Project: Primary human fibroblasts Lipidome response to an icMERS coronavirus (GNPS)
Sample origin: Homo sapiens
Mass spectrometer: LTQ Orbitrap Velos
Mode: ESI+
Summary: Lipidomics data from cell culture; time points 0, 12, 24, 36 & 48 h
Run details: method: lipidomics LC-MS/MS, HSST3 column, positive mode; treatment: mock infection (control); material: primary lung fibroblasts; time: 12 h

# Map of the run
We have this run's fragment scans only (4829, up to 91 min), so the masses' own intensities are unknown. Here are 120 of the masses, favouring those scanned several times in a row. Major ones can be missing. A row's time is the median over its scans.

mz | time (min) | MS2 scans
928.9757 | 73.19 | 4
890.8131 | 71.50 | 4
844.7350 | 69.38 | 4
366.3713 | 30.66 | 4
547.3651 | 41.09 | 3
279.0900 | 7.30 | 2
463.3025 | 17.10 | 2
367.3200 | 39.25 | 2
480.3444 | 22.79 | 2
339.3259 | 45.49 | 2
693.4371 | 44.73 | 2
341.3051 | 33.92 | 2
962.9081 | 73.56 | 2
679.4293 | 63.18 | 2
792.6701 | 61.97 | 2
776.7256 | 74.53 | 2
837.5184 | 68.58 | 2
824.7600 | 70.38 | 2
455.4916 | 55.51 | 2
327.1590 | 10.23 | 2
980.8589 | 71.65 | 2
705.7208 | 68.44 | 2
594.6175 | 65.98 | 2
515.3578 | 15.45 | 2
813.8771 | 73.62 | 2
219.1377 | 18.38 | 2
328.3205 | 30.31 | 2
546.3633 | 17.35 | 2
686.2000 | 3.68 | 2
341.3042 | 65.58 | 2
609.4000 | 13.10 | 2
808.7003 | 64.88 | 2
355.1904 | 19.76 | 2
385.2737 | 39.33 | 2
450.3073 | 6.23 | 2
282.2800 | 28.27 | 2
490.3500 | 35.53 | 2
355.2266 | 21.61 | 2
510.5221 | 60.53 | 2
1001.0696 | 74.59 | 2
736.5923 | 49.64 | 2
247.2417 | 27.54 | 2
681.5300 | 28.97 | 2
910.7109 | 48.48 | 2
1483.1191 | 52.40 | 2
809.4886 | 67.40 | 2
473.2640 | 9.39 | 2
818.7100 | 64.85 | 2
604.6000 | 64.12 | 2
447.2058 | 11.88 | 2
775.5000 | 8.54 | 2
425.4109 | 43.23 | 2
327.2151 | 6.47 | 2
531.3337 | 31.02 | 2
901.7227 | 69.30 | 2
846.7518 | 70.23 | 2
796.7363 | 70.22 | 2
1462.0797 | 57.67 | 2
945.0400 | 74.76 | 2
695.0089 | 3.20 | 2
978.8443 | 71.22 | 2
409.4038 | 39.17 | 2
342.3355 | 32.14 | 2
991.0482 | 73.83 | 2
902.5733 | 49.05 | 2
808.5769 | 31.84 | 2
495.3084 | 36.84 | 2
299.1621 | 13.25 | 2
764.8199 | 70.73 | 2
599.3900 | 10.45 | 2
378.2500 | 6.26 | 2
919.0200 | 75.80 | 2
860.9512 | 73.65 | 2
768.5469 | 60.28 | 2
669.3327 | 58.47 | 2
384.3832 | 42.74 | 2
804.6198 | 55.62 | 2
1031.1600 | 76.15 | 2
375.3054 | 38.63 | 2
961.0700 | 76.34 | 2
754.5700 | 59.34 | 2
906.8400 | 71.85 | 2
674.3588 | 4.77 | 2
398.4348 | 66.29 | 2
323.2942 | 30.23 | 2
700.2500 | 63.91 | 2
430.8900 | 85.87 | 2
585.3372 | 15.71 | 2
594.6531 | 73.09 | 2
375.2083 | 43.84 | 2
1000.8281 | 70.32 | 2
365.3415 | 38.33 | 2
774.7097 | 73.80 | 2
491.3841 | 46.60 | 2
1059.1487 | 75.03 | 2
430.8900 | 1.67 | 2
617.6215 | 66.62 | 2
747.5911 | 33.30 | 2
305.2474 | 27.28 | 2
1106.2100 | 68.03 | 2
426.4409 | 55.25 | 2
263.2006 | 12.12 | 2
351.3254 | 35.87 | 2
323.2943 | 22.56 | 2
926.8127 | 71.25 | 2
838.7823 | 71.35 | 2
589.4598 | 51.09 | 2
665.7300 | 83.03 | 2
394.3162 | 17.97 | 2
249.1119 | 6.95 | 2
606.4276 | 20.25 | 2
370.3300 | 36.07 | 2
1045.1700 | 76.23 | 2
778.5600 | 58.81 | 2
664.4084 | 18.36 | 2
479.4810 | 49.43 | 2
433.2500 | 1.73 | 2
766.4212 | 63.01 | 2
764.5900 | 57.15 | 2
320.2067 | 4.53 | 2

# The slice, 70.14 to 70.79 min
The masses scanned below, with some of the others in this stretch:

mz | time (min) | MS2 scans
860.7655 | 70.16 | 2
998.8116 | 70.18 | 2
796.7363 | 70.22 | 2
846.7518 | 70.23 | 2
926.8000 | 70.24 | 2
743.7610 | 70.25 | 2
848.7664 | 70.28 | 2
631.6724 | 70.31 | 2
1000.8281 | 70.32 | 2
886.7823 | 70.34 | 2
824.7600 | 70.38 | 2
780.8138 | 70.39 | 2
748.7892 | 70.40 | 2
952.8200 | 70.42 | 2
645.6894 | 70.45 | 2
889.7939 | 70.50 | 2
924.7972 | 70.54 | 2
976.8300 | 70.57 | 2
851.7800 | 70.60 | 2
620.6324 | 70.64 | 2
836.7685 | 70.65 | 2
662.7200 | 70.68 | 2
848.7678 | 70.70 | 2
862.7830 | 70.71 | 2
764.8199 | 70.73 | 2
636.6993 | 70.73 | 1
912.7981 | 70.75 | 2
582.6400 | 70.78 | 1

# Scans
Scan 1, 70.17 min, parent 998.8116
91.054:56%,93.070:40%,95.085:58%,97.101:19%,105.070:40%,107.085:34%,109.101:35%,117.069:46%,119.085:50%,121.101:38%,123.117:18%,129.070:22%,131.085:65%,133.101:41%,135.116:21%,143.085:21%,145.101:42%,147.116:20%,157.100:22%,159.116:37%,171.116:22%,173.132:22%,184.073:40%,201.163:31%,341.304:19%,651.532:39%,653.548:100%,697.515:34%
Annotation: Lipid: TG 62:11 (C65H104O6, [M+NH4]+).
Peak assignments:
m/z 91.054 C7H7+
m/z 93.070 C7H9+
m/z 95.085 C7H11+
m/z 97.101 C7H13+
m/z 105.070 C8H9+
m/z 107.085 C8H11+
m/z 109.101 C8H13+
m/z 117.069 C9H9+
m/z 119.085 C9H11+
m/z 121.101 C9H13+
m/z 123.117 C9H15+
m/z 129.070 C10H9+
m/z 131.085 C10H11+
m/z 133.101 C10H13+
m/z 135.116 C10H15+
m/z 143.085 C11H11+
m/z 145.101 C11H13+
m/z 147.116 C11H15+
m/z 157.100 C12H13+
m/z 159.116 C12H15+
m/z 171.116 C13H15+
m/z 173.132 C13H17+
m/z 201.163 C15H21+
m/z 341.304 C21H41O3+
m/z 651.532 C43H71O4+
m/z 653.548 C43H73O4+
m/z 697.515 C47H69O4+

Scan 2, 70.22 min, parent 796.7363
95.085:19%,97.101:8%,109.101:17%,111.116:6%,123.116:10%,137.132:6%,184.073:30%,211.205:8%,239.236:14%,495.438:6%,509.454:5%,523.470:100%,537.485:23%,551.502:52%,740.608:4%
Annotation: Level 3: TG 46:0 | C49H94O6 | [M+NH4]+.
Peak assignments:
m/z 95.085 C7H11+
m/z 97.101 C7H13+
m/z 109.101 C8H13+
m/z 111.116 C8H15+
m/z 123.116 C9H15+
m/z 137.132 C10H17+
m/z 211.205 C14H27O+
m/z 239.236 C16H31O+
m/z 495.438 C31H59O4+
m/z 509.454 C32H61O4+
m/z 523.470 C33H63O4+
m/z 537.485 C34H65O4+
m/z 551.502 C35H67O4+

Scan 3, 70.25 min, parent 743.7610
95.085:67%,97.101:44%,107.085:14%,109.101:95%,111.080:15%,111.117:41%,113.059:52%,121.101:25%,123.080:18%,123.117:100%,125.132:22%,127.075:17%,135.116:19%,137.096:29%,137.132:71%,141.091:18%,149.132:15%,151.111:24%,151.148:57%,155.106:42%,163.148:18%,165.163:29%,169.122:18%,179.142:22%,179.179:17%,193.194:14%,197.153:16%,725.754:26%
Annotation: Ion C51H99O2+; neutral C51H98O2, RDBE 3; structure open.
Peak assignments:
m/z 95.085 C7H11+
m/z 97.101 C7H13+
m/z 107.085 C8H11+
m/z 109.101 C8H13+
m/z 111.080 C7H11O+
m/z 111.117 C8H15+
m/z 113.059 C6H9O2+
m/z 121.101 C9H13+
m/z 123.080 C8H11O+
m/z 123.117 C9H15+
m/z 125.132 C9H17+
m/z 127.075 C7H11O2+
m/z 135.116 C10H15+
m/z 137.096 C9H13O+
m/z 137.132 C10H17+
m/z 141.091 C8H13O2+
m/z 149.132 C11H17+
m/z 151.111 C10H15O+
m/z 151.148 C11H19+
m/z 155.106 C9H15O2+
m/z 163.148 C12H19+
m/z 165.163 C12H21+
m/z 169.122 C10H17O2+
m/z 179.142 C12H19O+
m/z 179.179 C13H23+
m/z 193.194 C14H25+
m/z 197.153 C12H21O2+
m/z 725.754 C51H97O+ loss of H2O

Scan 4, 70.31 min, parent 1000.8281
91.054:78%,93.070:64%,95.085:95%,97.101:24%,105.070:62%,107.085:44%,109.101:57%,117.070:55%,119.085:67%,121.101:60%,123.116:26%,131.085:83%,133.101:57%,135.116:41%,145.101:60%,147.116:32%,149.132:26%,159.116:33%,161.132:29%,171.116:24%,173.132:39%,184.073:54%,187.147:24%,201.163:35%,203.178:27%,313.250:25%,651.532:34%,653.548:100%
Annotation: [M+NH4]+ of TG 62:10, C65H106O6 (rule-based lipid annotation). Sum composition; the individual chains are not resolved.
Peak assignments:
m/z 91.054 C7H7+
m/z 93.070 C7H9+
m/z 95.085 C7H11+
m/z 97.101 C7H13+
m/z 105.070 C8H9+
m/z 107.085 C8H11+
m/z 109.101 C8H13+
m/z 117.070 C9H9+
m/z 119.085 C9H11+
m/z 121.101 C9H13+
m/z 123.116 C9H15+
m/z 131.085 C10H11+
m/z 133.101 C10H13+
m/z 135.116 C10H15+
m/z 145.101 C11H13+
m/z 147.116 C11H15+
m/z 149.132 C11H17+
m/z 159.116 C12H15+
m/z 161.132 C12H17+
m/z 171.116 C13H15+
m/z 173.132 C13H17+
m/z 187.147 C14H19+
m/z 201.163 C15H21+
m/z 203.178 C15H23+
m/z 313.250 C22H33O+
m/z 651.532 C43H71O4+
m/z 653.548 C43H73O4+

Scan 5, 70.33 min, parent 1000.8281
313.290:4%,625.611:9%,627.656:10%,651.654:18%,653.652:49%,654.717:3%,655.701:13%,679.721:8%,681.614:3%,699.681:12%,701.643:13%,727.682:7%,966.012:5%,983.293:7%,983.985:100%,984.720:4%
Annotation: Ion formula probably C65H110NO6+.

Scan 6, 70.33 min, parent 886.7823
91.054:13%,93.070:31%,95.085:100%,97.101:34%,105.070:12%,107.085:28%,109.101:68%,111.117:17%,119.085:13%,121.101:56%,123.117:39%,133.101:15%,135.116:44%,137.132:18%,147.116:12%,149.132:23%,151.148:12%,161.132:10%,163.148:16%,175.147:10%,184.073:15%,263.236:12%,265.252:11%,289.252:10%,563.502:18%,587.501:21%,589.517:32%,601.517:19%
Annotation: [M+NH4]+ of TG 53:4, C56H100O6 (rule-based lipid annotation).
Peak assignments:
m/z 91.054 C7H7+
m/z 93.070 C7H9+
m/z 95.085 C7H11+
m/z 97.101 C7H13+
m/z 105.070 C8H9+
m/z 107.085 C8H11+
m/z 109.101 C8H13+
m/z 111.117 C8H15+
m/z 119.085 C9H11+
m/z 121.101 C9H13+
m/z 123.117 C9H15+
m/z 133.101 C10H13+
m/z 135.116 C10H15+
m/z 137.132 C10H17+
m/z 147.116 C11H15+
m/z 149.132 C11H17+
m/z 151.148 C11H19+
m/z 161.132 C12H17+
m/z 163.148 C12H19+
m/z 175.147 C13H19+
m/z 263.236 C18H31O+
m/z 265.252 C18H33O+
m/z 289.252 C20H33O+
m/z 563.502 C36H67O4+
m/z 587.501 C38H67O4+
m/z 589.517 C38H69O4+
m/z 601.517 C39H69O4+

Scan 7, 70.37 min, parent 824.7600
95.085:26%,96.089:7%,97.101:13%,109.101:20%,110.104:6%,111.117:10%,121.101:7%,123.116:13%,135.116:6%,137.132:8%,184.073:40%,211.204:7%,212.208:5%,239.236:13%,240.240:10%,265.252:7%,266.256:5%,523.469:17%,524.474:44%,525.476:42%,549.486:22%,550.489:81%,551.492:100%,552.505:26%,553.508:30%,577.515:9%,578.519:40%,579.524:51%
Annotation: Small ions: 137.132 C10H17+, 135.116 C10H15+, 123.116 C9H15+, 121.101 C9H13+, 111.117 C8H15+, 109.101 C8H13+, 97.101 C7H13+, 95.085 C7H11+. No confident formula. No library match.

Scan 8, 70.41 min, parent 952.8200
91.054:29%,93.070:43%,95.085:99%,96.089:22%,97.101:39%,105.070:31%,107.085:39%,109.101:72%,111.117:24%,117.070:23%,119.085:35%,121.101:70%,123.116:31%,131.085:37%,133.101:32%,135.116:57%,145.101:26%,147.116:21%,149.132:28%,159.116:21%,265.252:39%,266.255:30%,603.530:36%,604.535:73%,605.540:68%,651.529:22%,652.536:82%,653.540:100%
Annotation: Ion formula probably C61H108NO6+. The selected precursor is its M+2 isotope peak. Estimated probability 0.76.

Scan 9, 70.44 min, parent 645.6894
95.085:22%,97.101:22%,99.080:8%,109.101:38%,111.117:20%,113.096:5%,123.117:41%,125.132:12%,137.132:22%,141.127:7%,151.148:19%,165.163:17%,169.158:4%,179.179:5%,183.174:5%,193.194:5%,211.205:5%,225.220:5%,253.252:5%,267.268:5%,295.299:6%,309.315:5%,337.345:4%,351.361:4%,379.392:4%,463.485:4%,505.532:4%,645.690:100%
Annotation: Small ions: 165.163 C12H21+, 151.148 C11H19+, 137.132 C10H17+, 125.132 C9H17+, 123.117 C9H15+, 111.117 C8H15+, 109.101 C8H13+, 97.101 C7H13+, 95.085 C7H11+. Ranked ion formulas (unconfirmed): C45H89O+, score 0.45. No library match.

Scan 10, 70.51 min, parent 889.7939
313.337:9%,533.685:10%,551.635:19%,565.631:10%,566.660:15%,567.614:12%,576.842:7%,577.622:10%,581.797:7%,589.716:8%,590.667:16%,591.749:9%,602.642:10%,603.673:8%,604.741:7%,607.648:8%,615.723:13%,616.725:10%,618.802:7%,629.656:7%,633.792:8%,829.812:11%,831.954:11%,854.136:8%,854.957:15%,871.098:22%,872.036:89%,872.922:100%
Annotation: Ion formula probably C56H106NO6+. The selected precursor is its M+1 isotope peak.

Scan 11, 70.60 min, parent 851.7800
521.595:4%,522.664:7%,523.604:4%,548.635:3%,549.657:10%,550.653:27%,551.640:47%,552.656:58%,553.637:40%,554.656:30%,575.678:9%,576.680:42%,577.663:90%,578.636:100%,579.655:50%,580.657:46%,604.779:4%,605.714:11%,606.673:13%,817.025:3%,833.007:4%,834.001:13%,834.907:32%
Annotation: Ion formula probably C52H103N2O6+. This scan alone may not settle the call.

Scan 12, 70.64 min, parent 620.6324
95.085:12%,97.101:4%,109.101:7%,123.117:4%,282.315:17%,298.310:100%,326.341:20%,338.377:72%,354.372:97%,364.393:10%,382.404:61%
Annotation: Composition C41H82NO2+; not identified further. Estimated probability 0.97.
Peak assignments:
m/z 95.085 C7H11+
m/z 109.101 C8H13+
m/z 282.315 C19H40N+
m/z 298.310 C19H40NO+
m/z 326.341 C21H44NO+
m/z 338.377 C23H48N+
m/z 354.372 C23H48NO+
m/z 364.393 C25H50N+
m/z 382.404 C25H52NO+

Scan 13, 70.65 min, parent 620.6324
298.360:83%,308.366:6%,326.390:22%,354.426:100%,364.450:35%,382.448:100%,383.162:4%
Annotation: Composition C41H82NO2+; not identified further. This scan alone may not settle the call. Some main peaks are unassigned, so the spectrum may be mixed.

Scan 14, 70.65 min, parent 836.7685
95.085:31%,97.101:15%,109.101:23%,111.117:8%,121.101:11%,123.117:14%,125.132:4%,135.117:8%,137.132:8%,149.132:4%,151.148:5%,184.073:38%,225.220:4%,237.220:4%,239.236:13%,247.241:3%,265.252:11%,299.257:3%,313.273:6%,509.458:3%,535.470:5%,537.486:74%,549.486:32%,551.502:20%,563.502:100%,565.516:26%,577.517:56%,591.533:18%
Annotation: Level 3: TG 49:1 | C52H98O6 | [M+NH4]+.
Peak assignments:
m/z 95.085 C7H11+
m/z 97.101 C7H13+
m/z 109.101 C8H13+
m/z 111.117 C8H15+
m/z 121.101 C9H13+
m/z 123.117 C9H15+
m/z 135.117 C10H15+
m/z 137.132 C10H17+
m/z 149.132 C11H17+
m/z 151.148 C11H19+
m/z 225.220 C15H29O+
m/z 237.220 C16H29O+
m/z 239.236 C16H31O+
m/z 265.252 C18H33O+
m/z 313.273 C19H37O3+
m/z 535.470 C34H63O4+
m/z 537.486 C34H65O4+
m/z 549.486 C35H65O4+
m/z 551.502 C35H67O4+
m/z 563.502 C36H67O4+
m/z 565.516 C36H69O4+
m/z 577.517 C37H69O4+
m/z 591.533 C38H71O4+

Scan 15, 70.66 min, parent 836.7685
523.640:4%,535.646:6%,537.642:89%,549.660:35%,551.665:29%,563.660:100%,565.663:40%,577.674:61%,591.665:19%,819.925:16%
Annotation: Composition C52H102NO6+; not identified further. This scan alone may not settle the call.

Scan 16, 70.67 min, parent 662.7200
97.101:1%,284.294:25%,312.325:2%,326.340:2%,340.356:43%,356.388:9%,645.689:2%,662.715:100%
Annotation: Ion formula probably C45H92NO+. Estimated probability 0.67.
Peak assignments:
m/z 284.294 C18H38NO+
m/z 312.325 C20H42NO+
m/z 326.340 C21H44NO+
m/z 340.356 C22H46NO+
m/z 356.388 C23H50NO+
m/z 645.689 C45H89O+ loss of NH3
m/z 662.715 C45H92NO+ precursor
Candidates for C45H91NO [M+H]+, with the chance of each:
CCCCCCCCCCCCCCCCCCCCCCCNC(=O)CCCCCCCCCCCCCCCCCCCCC (in silico) 17%
not listed 83%

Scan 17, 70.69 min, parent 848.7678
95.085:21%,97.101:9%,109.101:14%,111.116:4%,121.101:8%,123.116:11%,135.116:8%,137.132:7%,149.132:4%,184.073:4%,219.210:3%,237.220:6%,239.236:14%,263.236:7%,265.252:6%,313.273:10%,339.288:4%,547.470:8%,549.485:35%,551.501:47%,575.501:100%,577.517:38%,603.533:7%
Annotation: [M+NH4]+ of TG 50:2, C53H98O6 (rule-based lipid annotation).
Peak assignments:
m/z 95.085 C7H11+
m/z 97.101 C7H13+
m/z 109.101 C8H13+
m/z 121.101 C9H13+
m/z 123.116 C9H15+
m/z 135.116 C10H15+
m/z 137.132 C10H17+
m/z 237.220 C16H29O+
m/z 239.236 C16H31O+
m/z 263.236 C18H31O+
m/z 265.252 C18H33O+
m/z 313.273 C19H37O3+
m/z 547.470 C35H63O4+
m/z 549.485 C35H65O4+
m/z 551.501 C35H67O4+
m/z 575.501 C37H67O4+
m/z 577.517 C37H69O4+
m/z 603.533 C39H71O4+

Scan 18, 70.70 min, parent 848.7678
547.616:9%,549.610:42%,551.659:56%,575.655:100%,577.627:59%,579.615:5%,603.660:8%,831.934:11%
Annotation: Composition C53H102NO6+; not identified further. This scan alone may not settle the call.

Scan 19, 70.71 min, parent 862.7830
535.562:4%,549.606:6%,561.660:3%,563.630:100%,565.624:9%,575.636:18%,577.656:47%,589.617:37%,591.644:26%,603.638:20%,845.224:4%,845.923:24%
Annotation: Ion formula probably C54H104NO6+. This scan alone may not settle the call.

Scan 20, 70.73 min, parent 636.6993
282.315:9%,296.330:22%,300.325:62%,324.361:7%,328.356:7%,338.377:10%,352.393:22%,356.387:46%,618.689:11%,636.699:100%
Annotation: Ion formula probably C43H90NO+. Estimated probability 0.66.
Peak assignments:
m/z 282.315 C19H40N+
m/z 296.330 C20H42N+
m/z 300.325 C19H42NO+
m/z 324.361 C22H46N+
m/z 328.356 C21H46NO+
m/z 338.377 C23H48N+
m/z 352.393 C24H50N+
m/z 356.387 C23H50NO+
m/z 618.689 C43H88N+ loss of H2O
m/z 636.699 C43H90NO+ precursor

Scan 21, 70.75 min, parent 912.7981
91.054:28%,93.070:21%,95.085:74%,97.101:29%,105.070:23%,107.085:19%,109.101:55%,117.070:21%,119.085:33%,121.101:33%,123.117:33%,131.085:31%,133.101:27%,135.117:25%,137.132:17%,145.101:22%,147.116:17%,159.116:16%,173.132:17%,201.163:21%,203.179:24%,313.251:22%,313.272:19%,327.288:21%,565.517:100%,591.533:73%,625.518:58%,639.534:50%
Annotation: triacylglycerol; TG 55:5; C58H102O6; [M+NH4]+. Sum composition; the individual chains are not resolved.
Peak assignments:
m/z 91.054 C7H7+
m/z 93.070 C7H9+
m/z 95.085 C7H11+
m/z 97.101 C7H13+
m/z 105.070 C8H9+
m/z 107.085 C8H11+
m/z 109.101 C8H13+
m/z 117.070 C9H9+
m/z 119.085 C9H11+
m/z 121.101 C9H13+
m/z 123.117 C9H15+
m/z 131.085 C10H11+
m/z 133.101 C10H13+
m/z 135.117 C10H15+
m/z 137.132 C10H17+
m/z 145.101 C11H13+
m/z 147.116 C11H15+
m/z 159.116 C12H15+
m/z 173.132 C13H17+
m/z 201.163 C15H21+
m/z 203.179 C15H23+
m/z 313.251 C22H33O+
m/z 313.272 C19H37O3+
m/z 327.288 C20H39O3+
m/z 565.517 C36H69O4+
m/z 591.533 C38H71O4+
m/z 625.518 C41H69O4+
m/z 639.534 C42H71O4+

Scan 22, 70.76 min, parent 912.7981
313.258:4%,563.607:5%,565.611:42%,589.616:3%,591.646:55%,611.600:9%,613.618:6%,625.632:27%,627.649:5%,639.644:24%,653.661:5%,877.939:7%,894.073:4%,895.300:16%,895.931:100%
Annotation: Ion formula probably C58H106NO6+. Estimated probability 0.79.
Peak assignments:
m/z 563.607 C39H79O+
m/z 591.646 C41H83O+
m/z 625.632 C44H81O+
m/z 639.644 C45H83O+
m/z 653.661 C46H85O+

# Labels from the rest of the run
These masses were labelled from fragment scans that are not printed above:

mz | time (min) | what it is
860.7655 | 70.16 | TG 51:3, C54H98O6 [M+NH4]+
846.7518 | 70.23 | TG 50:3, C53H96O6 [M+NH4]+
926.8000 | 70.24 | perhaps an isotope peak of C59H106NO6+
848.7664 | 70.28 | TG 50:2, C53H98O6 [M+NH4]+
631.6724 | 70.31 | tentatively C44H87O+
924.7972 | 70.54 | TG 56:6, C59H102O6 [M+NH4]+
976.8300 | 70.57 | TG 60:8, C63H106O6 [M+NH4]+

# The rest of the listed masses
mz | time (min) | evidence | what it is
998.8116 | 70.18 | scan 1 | TG 62:11, C65H104O6 [M+NH4]+
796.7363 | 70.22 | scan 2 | TG 46:0, C49H94O6 [M+NH4]+
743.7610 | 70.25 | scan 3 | C51H99O2+
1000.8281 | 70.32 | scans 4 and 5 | TG 62:10, C65H106O6 [M+NH4]+
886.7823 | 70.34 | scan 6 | TG 53:4, C56H100O6 [M+NH4]+
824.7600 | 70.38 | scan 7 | unknown
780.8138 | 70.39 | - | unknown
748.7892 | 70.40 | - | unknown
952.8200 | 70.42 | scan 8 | perhaps an isotope peak of C61H108NO6+
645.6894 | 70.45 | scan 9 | unknown
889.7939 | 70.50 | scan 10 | perhaps an isotope peak of C56H106NO6+
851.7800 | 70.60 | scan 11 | tentatively C52H103N2O6+
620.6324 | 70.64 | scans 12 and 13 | C41H82NO2+
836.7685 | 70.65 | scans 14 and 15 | TG 49:1, C52H98O6 [M+NH4]+
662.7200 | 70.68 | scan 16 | tentatively C45H92NO+
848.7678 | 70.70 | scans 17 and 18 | TG 50:2, C53H98O6 [M+NH4]+
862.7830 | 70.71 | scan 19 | tentatively C54H104NO6+
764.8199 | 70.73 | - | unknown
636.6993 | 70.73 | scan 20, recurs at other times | tentatively C43H90NO+ (perhaps background, or a peak's tail)
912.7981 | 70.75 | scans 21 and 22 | TG 55:5, C58H102O6 [M+NH4]+
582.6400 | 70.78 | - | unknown